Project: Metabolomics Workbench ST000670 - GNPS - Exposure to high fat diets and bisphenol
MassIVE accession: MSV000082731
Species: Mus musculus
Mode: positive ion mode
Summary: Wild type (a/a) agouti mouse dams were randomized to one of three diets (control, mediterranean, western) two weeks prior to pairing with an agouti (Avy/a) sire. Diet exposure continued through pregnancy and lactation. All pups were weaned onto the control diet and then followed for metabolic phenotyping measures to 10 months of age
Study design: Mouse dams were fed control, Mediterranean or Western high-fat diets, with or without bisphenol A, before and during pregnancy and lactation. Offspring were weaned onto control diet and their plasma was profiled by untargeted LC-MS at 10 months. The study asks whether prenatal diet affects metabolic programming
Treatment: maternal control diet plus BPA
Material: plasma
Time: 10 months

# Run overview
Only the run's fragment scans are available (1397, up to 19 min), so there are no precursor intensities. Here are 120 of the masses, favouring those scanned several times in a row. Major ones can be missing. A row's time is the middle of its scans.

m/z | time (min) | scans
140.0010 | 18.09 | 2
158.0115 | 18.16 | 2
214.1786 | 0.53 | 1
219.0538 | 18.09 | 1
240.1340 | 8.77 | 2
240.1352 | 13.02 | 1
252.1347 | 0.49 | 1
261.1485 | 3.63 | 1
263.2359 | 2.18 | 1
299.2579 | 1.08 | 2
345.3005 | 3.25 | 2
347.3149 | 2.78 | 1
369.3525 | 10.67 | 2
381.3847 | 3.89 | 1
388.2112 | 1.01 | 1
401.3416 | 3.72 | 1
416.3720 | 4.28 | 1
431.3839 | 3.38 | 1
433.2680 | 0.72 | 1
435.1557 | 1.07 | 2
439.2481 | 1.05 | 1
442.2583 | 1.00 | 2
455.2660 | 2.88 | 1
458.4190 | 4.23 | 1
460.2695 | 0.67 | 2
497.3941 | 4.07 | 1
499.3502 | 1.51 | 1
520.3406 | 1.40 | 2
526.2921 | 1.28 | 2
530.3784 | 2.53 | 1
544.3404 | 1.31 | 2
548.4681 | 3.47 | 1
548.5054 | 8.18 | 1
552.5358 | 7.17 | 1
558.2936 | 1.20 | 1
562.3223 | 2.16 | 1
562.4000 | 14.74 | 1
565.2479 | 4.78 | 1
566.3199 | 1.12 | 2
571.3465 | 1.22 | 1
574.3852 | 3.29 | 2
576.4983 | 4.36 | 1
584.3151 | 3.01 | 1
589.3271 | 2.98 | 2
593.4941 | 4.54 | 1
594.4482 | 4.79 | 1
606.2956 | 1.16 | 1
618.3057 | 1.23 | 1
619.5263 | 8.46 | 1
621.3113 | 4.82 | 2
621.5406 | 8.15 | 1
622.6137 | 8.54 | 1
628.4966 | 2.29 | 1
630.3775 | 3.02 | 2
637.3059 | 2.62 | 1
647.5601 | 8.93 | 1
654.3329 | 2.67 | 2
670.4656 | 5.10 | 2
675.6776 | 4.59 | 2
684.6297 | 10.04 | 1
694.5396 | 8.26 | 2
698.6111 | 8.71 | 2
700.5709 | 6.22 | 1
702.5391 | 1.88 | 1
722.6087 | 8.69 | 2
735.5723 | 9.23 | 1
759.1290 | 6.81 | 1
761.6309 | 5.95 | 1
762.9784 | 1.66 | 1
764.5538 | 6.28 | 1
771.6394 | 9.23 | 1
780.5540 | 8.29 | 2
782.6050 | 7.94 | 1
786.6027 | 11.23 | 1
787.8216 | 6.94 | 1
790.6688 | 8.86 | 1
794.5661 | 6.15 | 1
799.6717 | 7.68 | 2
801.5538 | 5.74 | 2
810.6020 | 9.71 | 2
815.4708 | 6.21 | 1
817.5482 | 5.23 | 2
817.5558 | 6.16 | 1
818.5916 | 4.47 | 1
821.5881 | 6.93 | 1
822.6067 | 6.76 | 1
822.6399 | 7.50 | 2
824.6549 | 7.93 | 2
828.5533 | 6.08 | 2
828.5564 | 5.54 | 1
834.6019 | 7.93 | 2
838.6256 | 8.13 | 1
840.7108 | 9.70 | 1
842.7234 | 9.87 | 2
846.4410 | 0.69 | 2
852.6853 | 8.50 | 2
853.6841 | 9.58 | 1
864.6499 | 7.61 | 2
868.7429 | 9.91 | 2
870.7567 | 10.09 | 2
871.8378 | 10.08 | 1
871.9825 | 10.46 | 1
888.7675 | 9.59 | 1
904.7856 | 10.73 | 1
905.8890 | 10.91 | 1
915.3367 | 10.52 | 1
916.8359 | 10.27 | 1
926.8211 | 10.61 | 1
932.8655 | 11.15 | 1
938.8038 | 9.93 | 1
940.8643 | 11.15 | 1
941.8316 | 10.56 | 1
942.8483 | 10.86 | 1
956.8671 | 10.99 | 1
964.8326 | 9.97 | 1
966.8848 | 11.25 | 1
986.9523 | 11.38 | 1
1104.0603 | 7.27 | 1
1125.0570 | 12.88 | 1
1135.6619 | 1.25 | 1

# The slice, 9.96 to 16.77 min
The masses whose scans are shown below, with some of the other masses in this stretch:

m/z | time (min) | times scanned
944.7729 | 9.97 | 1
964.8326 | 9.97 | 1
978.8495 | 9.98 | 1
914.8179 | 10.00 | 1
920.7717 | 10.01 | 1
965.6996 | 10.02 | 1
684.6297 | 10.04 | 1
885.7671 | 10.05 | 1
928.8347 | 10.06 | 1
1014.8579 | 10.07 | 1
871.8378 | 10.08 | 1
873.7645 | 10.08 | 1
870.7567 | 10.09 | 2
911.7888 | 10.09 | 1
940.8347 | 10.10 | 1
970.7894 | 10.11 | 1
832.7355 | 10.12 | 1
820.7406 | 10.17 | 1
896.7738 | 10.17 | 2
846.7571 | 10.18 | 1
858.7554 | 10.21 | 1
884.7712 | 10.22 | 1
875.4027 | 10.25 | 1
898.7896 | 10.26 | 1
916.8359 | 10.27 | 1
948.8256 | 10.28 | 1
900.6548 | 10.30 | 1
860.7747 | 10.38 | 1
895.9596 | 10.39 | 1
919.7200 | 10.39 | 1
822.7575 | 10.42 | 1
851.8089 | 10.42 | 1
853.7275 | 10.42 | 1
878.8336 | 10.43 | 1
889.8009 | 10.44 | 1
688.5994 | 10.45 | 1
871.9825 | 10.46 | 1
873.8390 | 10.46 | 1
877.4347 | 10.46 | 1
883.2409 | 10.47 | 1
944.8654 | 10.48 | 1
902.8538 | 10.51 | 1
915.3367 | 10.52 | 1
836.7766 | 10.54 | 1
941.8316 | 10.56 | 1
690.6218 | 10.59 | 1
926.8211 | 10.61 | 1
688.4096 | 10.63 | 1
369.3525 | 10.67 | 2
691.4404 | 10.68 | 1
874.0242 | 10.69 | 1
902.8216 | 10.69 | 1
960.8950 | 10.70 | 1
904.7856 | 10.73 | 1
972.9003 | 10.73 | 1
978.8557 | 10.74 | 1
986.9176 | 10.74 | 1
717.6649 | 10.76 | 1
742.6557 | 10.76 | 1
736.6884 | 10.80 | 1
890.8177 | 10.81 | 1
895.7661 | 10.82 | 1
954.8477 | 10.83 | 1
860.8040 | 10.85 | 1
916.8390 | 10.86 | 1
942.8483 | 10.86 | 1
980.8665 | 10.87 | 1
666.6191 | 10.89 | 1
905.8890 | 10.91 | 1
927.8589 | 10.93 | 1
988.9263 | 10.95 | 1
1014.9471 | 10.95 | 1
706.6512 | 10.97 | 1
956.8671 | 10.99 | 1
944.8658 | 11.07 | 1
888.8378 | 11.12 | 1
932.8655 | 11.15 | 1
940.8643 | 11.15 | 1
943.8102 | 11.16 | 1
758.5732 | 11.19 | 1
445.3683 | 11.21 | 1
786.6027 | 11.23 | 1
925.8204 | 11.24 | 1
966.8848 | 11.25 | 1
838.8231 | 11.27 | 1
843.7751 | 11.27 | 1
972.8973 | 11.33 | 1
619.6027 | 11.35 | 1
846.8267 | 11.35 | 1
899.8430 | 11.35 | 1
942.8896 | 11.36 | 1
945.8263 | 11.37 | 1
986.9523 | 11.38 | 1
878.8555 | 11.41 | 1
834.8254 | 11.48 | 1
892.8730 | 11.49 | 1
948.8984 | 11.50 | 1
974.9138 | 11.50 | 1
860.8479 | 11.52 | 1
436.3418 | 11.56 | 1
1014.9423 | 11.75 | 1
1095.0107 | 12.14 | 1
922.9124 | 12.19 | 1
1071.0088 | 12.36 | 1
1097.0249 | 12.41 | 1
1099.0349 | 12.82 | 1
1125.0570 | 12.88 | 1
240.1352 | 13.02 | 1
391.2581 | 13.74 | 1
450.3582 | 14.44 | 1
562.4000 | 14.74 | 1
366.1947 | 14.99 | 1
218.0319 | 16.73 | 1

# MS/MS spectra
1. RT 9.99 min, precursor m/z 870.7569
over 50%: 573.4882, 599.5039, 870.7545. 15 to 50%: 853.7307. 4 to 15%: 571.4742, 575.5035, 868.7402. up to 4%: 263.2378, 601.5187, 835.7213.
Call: Assigned ions: 853.7307 C55H97O6+, 599.5039 C39H67O4+, 575.5035 C37H67O4+, 573.4882 C37H65O4+, 571.4742 C37H63O4+. triacylglycerol; TG 52:5; C55H96O6; [M+NH4]+. Sum composition; the individual chains are not resolved.

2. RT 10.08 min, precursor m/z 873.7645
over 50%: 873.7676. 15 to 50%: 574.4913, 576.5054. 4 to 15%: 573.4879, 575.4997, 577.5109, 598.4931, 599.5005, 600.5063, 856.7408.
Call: Best ion formula, uncertain: C54H101N2O6+. This ion alone may not settle the call.

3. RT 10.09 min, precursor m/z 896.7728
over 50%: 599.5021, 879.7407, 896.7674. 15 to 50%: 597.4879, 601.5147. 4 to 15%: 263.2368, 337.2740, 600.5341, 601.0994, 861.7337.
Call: [M+NH4]+ of TG 54:6, C57H98O6 (rule-based lipid annotation).

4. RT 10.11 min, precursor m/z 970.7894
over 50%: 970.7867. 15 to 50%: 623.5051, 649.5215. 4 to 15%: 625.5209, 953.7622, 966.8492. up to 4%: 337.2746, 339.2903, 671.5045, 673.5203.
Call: Assigned product ions: 953.7622 C63H101O6+, 649.5215 C43H69O4+, 625.5209 C41H69O4+, 623.5051 C41H67O4+. triacylglycerol; TG 60:11; C63H100O6; [M+NH4]+.

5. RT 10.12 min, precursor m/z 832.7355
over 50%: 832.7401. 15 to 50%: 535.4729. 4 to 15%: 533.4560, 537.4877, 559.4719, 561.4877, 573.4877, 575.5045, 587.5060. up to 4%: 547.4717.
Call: Assigned ions: 575.5045 C37H67O4+, 573.4877 C37H65O4+, 561.4877 C36H65O4+, 535.4729 C34H63O4+. [M+NH4]+ of TG 49:3, C52H94O6 (rule-based lipid annotation).

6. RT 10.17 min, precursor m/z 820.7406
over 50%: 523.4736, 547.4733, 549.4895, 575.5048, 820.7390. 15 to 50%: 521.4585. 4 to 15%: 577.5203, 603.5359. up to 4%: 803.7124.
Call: Assigned product ions: 577.5203 C37H69O4+, 575.5048 C37H67O4+, 549.4895 C35H65O4+, 547.4733 C35H63O4+, 523.4736 C33H63O4+, 521.4585 C33H61O4+. triacylglycerol; TG 48:2; C51H94O6; [M+NH4]+.

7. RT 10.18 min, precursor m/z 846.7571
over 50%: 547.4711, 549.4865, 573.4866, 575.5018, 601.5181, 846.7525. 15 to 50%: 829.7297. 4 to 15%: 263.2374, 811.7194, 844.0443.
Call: [M+NH4]+ of TG 50:3, C53H96O6 (rule-based lipid annotation).

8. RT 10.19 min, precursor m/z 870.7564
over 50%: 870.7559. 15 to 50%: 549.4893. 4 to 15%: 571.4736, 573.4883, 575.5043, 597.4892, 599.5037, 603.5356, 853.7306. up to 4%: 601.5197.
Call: Assigned ions: 853.7306 C55H97O6+, 603.5356 C39H71O4+, 597.4892 C39H65O4+, 575.5043 C37H67O4+, 573.4883 C37H65O4+, 549.4893 C35H65O4+. Level 3: TG 52:5 | C55H96O6 | [M+NH4]+.

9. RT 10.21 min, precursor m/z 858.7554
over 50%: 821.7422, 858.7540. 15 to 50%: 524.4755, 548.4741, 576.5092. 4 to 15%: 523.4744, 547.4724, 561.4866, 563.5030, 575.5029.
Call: Assigned product ions: 575.5029 C37H67O4+, 563.5030 C36H67O4+, 561.4866 C36H65O4+, 547.4724 C35H63O4+, 523.4744 C33H63O4+. The ion is C54H100NO6+. Class: Glycerolipids.

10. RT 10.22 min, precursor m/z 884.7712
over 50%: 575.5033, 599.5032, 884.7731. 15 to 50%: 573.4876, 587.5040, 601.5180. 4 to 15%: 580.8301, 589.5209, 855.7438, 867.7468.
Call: Peaks explained: 601.5180 C39H69O4+, 599.5032 C39H67O4+, 575.5033 C37H67O4+. [M+NH4]+ of TG 53:5, C56H98O6 (rule-based lipid annotation).

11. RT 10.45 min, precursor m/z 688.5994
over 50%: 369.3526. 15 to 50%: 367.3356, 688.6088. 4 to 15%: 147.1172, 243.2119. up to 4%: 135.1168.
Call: Assigned product ions: 369.3526 C27H45+, 243.2119 C18H27+, 147.1172 C11H15+, 135.1168 C10H15+. C47H74O2, [M+NH4]+: CE 20:5 or an isomer (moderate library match).

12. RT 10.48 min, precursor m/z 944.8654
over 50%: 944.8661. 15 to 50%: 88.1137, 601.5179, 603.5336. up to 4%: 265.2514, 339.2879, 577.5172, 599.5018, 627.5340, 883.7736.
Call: Peaks explained: 603.5336 C39H71O4+, 601.5179 C39H69O4+, 265.2514 C18H33O+. C60H114NO6+; most likely C60H110O6 as [M+NH4]+. No structure assigned. Class: Glycerolipids.

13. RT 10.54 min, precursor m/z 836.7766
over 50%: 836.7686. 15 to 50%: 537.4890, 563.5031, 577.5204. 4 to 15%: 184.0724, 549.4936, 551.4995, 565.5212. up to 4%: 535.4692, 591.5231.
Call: Peaks explained: 577.5204 C37H69O4+, 565.5212 C36H69O4+, 563.5031 C36H67O4+, 537.4890 C34H65O4+. C52H102NO6+; most likely C52H98O6 as [M+NH4]+. No structure assigned.

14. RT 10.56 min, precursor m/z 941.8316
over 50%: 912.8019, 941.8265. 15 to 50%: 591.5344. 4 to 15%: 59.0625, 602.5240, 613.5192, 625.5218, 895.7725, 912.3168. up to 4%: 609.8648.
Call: The ion is C59H109N2O6+. This ion alone may not settle the call.

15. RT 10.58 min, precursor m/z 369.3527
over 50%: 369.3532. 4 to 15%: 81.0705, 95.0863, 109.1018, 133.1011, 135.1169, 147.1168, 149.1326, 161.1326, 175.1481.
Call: Fragment formulas: 161.1326 C12H17+, 147.1168 C11H15+, 135.1169 C10H15+. The ion is C27H45+. Possibly formed in the source.

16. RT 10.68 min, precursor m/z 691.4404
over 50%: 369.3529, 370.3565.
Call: Ranked ion formulas (unconfirmed): C37H64NaO10+ 0.09.

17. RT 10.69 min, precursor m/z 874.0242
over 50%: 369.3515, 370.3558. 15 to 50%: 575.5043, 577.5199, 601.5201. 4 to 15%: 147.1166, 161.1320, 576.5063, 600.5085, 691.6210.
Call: Fragments with one fitting formula: 161.1320 C12H17+, 147.1166 C11H15+.

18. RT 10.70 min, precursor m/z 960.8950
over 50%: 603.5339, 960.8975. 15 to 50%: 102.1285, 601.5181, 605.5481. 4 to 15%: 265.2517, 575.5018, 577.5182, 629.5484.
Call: Assigned ions: 605.5481 C39H73O4+, 603.5339 C39H71O4+, 577.5182 C37H69O4+, 575.5018 C37H67O4+. The ion is C61H118NO6+. Class: Glycerolipids.

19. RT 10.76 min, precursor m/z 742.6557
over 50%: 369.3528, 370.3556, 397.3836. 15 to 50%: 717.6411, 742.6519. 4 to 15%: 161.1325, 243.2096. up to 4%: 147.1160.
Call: Peaks explained: 397.3836 C29H49+, 369.3528 C27H45+, 243.2096 C18H27+. Best ion formula, uncertain: C51H84NO2+.

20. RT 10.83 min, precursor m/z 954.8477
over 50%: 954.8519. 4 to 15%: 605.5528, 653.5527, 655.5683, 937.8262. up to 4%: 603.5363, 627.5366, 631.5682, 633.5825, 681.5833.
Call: Assigned ions: 937.8262 C61H109O6+, 655.5683 C43H75O4+. Level 3: TG 58:5 | C61H108O6 | [M+NH4]+.

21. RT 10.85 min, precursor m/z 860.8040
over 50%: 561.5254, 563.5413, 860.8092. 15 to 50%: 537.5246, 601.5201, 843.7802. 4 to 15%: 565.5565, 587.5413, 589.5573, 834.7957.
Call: The ion is C55H106NO5+.

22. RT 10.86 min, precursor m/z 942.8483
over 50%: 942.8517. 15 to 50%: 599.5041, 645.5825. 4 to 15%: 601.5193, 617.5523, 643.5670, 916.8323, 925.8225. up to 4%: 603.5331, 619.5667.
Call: Peaks explained: 925.8225 C60H109O6+, 916.8323 C58H110NO6+, 645.5825 C42H77O4+, 599.5041 C39H67O4+. The ion is C60H112NO6+. Class: Glycerolipids.

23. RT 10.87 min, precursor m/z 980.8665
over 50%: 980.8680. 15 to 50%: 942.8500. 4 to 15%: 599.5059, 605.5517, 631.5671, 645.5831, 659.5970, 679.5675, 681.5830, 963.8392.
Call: Peaks explained: 963.8392 C63H111O6+, 942.8500 C60H112NO6+, 645.5831 C42H77O4+. The ion is C63H114NO6+.

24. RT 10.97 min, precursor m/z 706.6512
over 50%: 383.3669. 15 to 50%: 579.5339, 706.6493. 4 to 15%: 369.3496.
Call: Fragments: 383.3669 C28H47+, 369.3496 C27H45+. The ion is C48H84NO2+.

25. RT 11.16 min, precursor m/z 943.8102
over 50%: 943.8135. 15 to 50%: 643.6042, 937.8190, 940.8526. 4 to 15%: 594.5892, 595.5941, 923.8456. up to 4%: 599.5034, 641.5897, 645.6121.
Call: The ion is C61H108NaO5+. This ion alone may not settle the call.

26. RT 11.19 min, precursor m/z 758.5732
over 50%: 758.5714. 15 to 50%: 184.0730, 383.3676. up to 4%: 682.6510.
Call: Fragments: 383.3676 C28H47+, 184.0730 C5H15NO4P+. Fragments are those of a phosphatidylcholine. Mass fits PC 34:2, C42H80NO8P, as [M+H]+.

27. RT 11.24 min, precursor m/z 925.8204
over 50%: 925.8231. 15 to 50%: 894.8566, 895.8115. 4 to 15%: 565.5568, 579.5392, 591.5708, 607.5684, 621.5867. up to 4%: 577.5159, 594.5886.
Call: Fragments: 895.8115 C57H108NaO5+, 565.5568 C37H73O3+. Best ion formula, uncertain: C58H110NaO6+.

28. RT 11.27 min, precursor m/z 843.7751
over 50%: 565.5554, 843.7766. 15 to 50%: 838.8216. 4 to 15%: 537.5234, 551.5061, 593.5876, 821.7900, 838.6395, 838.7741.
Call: Best ion formula, uncertain: C53H104NaO5+.

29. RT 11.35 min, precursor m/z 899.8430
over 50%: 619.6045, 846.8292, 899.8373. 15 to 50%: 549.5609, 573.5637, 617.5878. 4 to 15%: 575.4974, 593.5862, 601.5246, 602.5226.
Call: Assigned ions: 619.6045 C41H79O3+, 549.5609 C37H73O2+. Best ion formula, uncertain: C59H111O5+. Class: Glycerolipids.

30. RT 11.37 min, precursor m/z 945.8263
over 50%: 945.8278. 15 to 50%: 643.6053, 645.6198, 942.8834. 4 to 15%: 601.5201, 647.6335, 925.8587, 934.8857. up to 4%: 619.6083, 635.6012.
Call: Best ion formula, uncertain: C61H110NaO5+.

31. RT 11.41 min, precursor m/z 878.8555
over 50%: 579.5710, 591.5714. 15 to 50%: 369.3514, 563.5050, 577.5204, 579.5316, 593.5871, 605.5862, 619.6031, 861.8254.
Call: Assigned ions: 605.5862 C40H77O3+, 591.5714 C39H75O3+, 579.5710 C38H75O3+. C56H112NO5+; most likely C56H108O5 as [M+NH4]+. No structure assigned. Class: Glycerolipids.

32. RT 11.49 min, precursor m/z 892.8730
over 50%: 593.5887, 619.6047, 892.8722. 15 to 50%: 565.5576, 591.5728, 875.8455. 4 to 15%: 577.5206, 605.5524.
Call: Assigned ions: 619.6047 C41H79O3+, 593.5887 C39H77O3+, 591.5728 C39H75O3+. The ion is C57H114NO5+.

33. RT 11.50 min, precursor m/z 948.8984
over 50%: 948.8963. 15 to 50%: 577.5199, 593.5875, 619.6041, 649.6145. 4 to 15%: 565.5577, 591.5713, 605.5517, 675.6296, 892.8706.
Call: Assigned product ions: 675.6296 C44H83O4+, 649.6145 C42H81O4+, 619.6041 C41H79O3+, 605.5517 C39H73O4+, 593.5875 C39H77O3+, 577.5199 C37H69O4+. The ion is C60H118NO6+.

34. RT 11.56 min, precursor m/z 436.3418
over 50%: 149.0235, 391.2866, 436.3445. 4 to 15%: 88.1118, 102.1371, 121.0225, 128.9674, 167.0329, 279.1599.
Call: Fragments: 391.2866 C24H39O4+, 279.1599 C16H23O4+, 167.0329 C8H7O4+, 149.0235 C8H5O3+. C26H46NO4+; most likely C26H42O4 as [M+NH4]+. No structure assigned.

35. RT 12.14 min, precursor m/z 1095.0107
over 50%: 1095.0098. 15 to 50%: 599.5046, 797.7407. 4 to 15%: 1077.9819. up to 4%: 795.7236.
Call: Fragments: 1077.9819 C71H129O6+, 797.7407 C53H97O4+. Best ion formula, uncertain: C71H132NO6+.

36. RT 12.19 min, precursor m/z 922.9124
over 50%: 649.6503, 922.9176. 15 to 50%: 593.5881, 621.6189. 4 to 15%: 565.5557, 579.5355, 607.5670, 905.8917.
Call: Fragment formulas: 905.8917 C59H117O5+, 649.6503 C43H85O3+, 621.6189 C41H81O3+, 593.5881 C39H77O3+. Best ion formula, uncertain: C59H120NO5+.

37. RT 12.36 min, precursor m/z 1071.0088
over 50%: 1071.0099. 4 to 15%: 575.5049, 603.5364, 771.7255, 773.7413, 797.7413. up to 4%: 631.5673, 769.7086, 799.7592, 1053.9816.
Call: Assigned product ions: 797.7413 C53H97O4+, 773.7413 C51H97O4+. Best ion formula, uncertain: C69H132NO6+.

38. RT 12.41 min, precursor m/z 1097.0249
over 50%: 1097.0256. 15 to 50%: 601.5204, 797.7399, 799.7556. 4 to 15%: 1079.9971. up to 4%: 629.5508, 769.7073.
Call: Assigned ions: 1079.9971 C71H131O6+, 799.7556 C53H99O4+, 797.7399 C53H97O4+, 769.7073 C51H93O4+. C71H134NO6+; most likely C71H130O6 as [M+NH4]+. No structure assigned.

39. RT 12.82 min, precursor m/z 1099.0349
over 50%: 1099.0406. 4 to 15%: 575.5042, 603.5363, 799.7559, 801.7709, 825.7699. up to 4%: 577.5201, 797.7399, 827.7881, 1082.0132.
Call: Assigned product ions: 825.7699 C55H101O4+, 801.7709 C53H101O4+, 799.7559 C53H99O4+. Best ion formula, uncertain: C71H136NO6+.

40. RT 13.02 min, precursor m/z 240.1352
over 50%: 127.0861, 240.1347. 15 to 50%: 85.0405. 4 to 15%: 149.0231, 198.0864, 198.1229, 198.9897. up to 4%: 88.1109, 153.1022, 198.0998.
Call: Best ion formula, uncertain: C11H18N3O3+.

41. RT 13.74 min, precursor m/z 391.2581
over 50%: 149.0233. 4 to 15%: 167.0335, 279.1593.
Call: Ranked ion formulas (unconfirmed): C22H35N2O4+ 0.21.

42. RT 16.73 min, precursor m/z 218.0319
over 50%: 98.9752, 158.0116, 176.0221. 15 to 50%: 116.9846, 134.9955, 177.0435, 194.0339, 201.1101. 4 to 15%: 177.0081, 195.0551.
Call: Likely metal adduct ion.

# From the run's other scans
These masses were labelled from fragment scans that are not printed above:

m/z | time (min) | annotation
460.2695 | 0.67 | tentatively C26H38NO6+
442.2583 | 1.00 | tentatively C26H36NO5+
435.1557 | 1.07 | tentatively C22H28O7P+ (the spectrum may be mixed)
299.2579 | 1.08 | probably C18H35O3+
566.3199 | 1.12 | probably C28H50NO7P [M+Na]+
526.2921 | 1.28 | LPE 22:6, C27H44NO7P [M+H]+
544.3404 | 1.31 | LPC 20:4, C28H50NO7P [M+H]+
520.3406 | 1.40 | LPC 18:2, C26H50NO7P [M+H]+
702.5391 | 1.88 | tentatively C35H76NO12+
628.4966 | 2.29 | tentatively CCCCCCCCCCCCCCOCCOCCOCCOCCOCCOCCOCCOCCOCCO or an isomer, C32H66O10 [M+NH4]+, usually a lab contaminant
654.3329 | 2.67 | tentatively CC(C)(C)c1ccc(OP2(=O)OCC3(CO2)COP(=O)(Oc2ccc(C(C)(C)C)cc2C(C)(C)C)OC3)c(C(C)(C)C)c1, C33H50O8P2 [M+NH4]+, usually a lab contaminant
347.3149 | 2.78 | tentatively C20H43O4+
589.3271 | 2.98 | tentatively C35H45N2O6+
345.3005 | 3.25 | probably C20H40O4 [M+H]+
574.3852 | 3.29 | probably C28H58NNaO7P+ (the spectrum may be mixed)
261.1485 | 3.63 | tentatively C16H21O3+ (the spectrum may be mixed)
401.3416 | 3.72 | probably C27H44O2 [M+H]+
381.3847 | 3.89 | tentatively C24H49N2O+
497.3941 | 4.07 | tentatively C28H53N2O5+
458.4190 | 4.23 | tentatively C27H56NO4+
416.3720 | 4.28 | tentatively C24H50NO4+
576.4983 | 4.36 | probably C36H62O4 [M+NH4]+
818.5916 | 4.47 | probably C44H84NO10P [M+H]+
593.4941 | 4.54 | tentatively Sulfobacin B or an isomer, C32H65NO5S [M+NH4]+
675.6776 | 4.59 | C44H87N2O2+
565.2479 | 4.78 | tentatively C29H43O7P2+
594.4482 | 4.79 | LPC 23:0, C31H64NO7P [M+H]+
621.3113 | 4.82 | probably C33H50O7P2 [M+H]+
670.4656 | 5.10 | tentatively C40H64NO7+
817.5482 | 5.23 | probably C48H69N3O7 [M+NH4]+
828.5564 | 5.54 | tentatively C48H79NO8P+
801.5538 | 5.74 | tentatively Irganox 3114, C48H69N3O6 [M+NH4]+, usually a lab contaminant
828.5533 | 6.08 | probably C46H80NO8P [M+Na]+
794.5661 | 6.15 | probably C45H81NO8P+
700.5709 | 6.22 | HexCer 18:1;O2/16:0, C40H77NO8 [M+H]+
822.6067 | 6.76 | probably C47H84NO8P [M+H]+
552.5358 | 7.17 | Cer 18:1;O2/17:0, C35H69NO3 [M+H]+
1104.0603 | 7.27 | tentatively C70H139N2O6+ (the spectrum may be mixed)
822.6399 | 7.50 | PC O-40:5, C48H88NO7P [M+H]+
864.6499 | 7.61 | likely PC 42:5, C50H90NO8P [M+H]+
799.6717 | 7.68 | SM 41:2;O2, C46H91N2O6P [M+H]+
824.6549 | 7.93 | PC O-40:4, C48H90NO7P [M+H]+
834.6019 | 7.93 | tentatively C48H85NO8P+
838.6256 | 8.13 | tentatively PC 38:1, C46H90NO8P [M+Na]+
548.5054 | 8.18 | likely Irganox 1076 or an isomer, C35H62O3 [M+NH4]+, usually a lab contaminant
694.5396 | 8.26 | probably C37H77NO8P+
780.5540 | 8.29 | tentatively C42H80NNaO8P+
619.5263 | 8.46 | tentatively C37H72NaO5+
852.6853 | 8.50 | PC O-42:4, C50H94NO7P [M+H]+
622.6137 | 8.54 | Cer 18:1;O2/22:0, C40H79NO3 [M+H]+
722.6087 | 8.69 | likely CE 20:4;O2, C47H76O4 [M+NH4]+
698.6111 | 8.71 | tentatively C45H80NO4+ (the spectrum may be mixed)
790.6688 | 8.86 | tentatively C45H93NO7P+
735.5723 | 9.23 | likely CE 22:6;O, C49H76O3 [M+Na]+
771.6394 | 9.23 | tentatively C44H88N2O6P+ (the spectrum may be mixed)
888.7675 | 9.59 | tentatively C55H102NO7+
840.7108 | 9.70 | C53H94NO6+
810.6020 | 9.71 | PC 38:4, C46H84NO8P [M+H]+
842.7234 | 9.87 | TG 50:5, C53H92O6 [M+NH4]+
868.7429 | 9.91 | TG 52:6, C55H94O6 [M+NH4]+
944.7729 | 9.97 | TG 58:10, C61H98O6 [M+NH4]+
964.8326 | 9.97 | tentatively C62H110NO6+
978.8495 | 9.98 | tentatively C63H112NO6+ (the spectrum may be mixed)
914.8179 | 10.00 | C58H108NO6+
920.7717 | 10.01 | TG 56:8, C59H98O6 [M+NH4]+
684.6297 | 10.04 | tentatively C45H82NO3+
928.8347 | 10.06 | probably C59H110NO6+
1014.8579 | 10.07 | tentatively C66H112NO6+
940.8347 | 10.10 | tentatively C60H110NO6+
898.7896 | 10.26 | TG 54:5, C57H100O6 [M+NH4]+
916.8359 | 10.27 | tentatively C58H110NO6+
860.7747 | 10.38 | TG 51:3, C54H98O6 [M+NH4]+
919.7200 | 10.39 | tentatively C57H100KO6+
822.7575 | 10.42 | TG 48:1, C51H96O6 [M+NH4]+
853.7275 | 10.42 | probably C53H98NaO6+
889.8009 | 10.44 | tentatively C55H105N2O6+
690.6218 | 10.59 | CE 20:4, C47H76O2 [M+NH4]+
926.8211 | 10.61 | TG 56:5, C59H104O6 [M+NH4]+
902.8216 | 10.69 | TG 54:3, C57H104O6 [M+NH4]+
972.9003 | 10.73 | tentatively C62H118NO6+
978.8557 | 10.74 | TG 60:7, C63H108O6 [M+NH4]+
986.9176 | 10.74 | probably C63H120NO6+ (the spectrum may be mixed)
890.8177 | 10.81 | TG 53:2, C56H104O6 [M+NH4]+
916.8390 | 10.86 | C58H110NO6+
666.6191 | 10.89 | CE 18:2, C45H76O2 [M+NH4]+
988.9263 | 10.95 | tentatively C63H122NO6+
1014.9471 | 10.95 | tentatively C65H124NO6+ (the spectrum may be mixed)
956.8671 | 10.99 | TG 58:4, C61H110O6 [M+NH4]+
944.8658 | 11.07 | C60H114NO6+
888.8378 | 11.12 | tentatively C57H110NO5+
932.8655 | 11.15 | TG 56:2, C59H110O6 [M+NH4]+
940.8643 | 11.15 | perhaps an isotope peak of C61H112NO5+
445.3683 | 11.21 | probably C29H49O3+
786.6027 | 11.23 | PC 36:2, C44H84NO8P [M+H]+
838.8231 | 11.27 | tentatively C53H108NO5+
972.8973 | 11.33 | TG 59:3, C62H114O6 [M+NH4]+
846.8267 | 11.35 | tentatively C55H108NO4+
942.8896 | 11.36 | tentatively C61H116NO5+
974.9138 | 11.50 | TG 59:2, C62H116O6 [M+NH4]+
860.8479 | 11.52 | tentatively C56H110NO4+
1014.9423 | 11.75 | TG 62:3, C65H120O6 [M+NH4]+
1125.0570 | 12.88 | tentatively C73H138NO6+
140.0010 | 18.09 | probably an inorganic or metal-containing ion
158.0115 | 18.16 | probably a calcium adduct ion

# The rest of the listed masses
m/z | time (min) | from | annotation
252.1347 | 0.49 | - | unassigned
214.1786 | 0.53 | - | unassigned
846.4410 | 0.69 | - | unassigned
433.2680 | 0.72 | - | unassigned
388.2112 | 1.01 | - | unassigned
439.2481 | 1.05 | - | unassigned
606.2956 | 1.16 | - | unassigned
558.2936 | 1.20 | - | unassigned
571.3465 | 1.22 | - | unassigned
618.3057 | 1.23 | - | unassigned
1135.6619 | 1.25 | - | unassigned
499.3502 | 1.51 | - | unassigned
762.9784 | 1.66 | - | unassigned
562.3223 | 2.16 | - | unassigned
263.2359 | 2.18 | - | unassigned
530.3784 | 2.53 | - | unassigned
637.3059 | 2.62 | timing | probably [M+H]+ of the molecule that gives 654.3329 (C33H50O8P2), usually a lab contaminant
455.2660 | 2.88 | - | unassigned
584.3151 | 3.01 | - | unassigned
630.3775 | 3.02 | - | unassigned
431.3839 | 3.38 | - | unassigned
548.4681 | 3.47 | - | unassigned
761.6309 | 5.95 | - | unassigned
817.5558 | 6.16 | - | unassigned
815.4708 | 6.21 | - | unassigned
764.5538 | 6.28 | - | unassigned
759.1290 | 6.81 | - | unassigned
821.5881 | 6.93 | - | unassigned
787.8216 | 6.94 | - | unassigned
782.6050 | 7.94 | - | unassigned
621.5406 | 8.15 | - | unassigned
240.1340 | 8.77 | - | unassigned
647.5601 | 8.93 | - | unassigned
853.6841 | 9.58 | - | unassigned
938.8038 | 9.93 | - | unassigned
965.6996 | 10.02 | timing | probably [M+K]+ of the molecule that gives 944.7729 (TG 58:10)
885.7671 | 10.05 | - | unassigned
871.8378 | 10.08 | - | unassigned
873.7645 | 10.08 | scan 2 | tentatively C54H101N2O6+
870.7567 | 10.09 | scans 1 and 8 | TG 52:5, C55H96O6 [M+NH4]+
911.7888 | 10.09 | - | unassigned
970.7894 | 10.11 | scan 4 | TG 60:11, C63H100O6 [M+NH4]+
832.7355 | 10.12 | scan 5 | TG 49:3, C52H94O6 [M+NH4]+
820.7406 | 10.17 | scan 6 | TG 48:2, C51H94O6 [M+NH4]+
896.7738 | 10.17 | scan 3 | TG 54:6, C57H98O6 [M+NH4]+
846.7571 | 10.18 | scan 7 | TG 50:3, C53H96O6 [M+NH4]+
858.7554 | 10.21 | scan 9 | C54H100NO6+
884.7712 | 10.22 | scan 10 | TG 53:5, C56H98O6 [M+NH4]+
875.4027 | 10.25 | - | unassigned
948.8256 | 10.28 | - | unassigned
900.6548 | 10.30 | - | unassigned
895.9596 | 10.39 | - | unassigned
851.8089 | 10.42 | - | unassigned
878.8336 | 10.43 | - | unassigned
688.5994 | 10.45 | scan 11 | tentatively CE 20:5 or an isomer, C47H74O2 [M+NH4]+
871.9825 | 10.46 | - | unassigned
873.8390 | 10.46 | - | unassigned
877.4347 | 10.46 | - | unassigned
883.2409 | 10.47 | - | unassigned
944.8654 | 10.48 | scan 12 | probably C60H110O6 [M+NH4]+
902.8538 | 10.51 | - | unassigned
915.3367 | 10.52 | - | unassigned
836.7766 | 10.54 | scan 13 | probably C52H98O6 [M+NH4]+
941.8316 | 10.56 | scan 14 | probably C59H109N2O6+
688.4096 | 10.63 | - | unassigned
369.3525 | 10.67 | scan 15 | C27H45+
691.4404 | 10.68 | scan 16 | unassigned
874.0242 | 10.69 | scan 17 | unassigned
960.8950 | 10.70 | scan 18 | C61H118NO6+
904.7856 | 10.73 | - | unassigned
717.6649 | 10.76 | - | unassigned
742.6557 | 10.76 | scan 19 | tentatively C51H84NO2+
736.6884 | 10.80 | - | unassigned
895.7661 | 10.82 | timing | probably [M+Na]+ of the molecule that gives 890.8177 (TG 53:2)
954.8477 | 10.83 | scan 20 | TG 58:5, C61H108O6 [M+NH4]+
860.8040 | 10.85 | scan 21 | C55H106NO5+
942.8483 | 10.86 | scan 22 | C60H112NO6+
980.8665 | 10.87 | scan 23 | C63H114NO6+
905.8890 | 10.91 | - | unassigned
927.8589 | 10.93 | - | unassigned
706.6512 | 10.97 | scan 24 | C48H84NO2+
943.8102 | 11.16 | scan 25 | probably C61H108NaO5+
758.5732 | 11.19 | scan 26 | PC 34:2, C42H80NO8P [M+H]+
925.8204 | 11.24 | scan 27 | tentatively C58H110NaO6+
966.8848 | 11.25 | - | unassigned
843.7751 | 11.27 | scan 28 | tentatively C53H104NaO5+
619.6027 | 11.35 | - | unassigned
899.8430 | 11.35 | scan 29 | tentatively C59H111O5+
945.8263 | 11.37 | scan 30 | tentatively C61H110NaO5+
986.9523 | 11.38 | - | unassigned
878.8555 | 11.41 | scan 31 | probably C56H108O5 [M+NH4]+
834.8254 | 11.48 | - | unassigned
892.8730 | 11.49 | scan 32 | C57H114NO5+
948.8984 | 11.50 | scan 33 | C60H118NO6+
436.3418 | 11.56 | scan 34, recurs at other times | probably C26H42O4 [M+NH4]+ (perhaps background, or a peak's tail)
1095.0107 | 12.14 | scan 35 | tentatively C71H132NO6+
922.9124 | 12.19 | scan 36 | tentatively C59H120NO5+
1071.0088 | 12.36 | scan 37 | tentatively C69H132NO6+
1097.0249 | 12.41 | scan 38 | probably C71H130O6 [M+NH4]+
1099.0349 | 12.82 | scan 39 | tentatively C71H136NO6+
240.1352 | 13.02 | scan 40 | tentatively C11H18N3O3+
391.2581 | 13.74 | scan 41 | unassigned
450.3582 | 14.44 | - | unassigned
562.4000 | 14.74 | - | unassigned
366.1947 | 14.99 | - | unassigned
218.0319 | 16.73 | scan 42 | probably a metal adduct ion
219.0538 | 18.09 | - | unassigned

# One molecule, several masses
- At 2.67 min, 2 masses probably come from one molecule, tentatively CC(C)(C)c1ccc(OP2(=O)OCC3(CO2)COP(=O)(Oc2ccc(C(C)(C)C)cc2C(C)(C)C)OC3)c(C(C)(C)C)c1 (C33H50O8P2), usually a lab contaminant: 654.3329 [M+NH4]+ and 637.3059 [M+H]+.
- At 9.97 min, 2 masses probably come from one molecule, TG 58:10 (C61H98O6): 944.7729 [M+NH4]+ and 965.6996 [M+K]+.
- At 10.81 min, 2 masses probably come from one molecule, TG 53:2 (C56H104O6): 890.8177 [M+NH4]+ and 895.7661 [M+Na]+.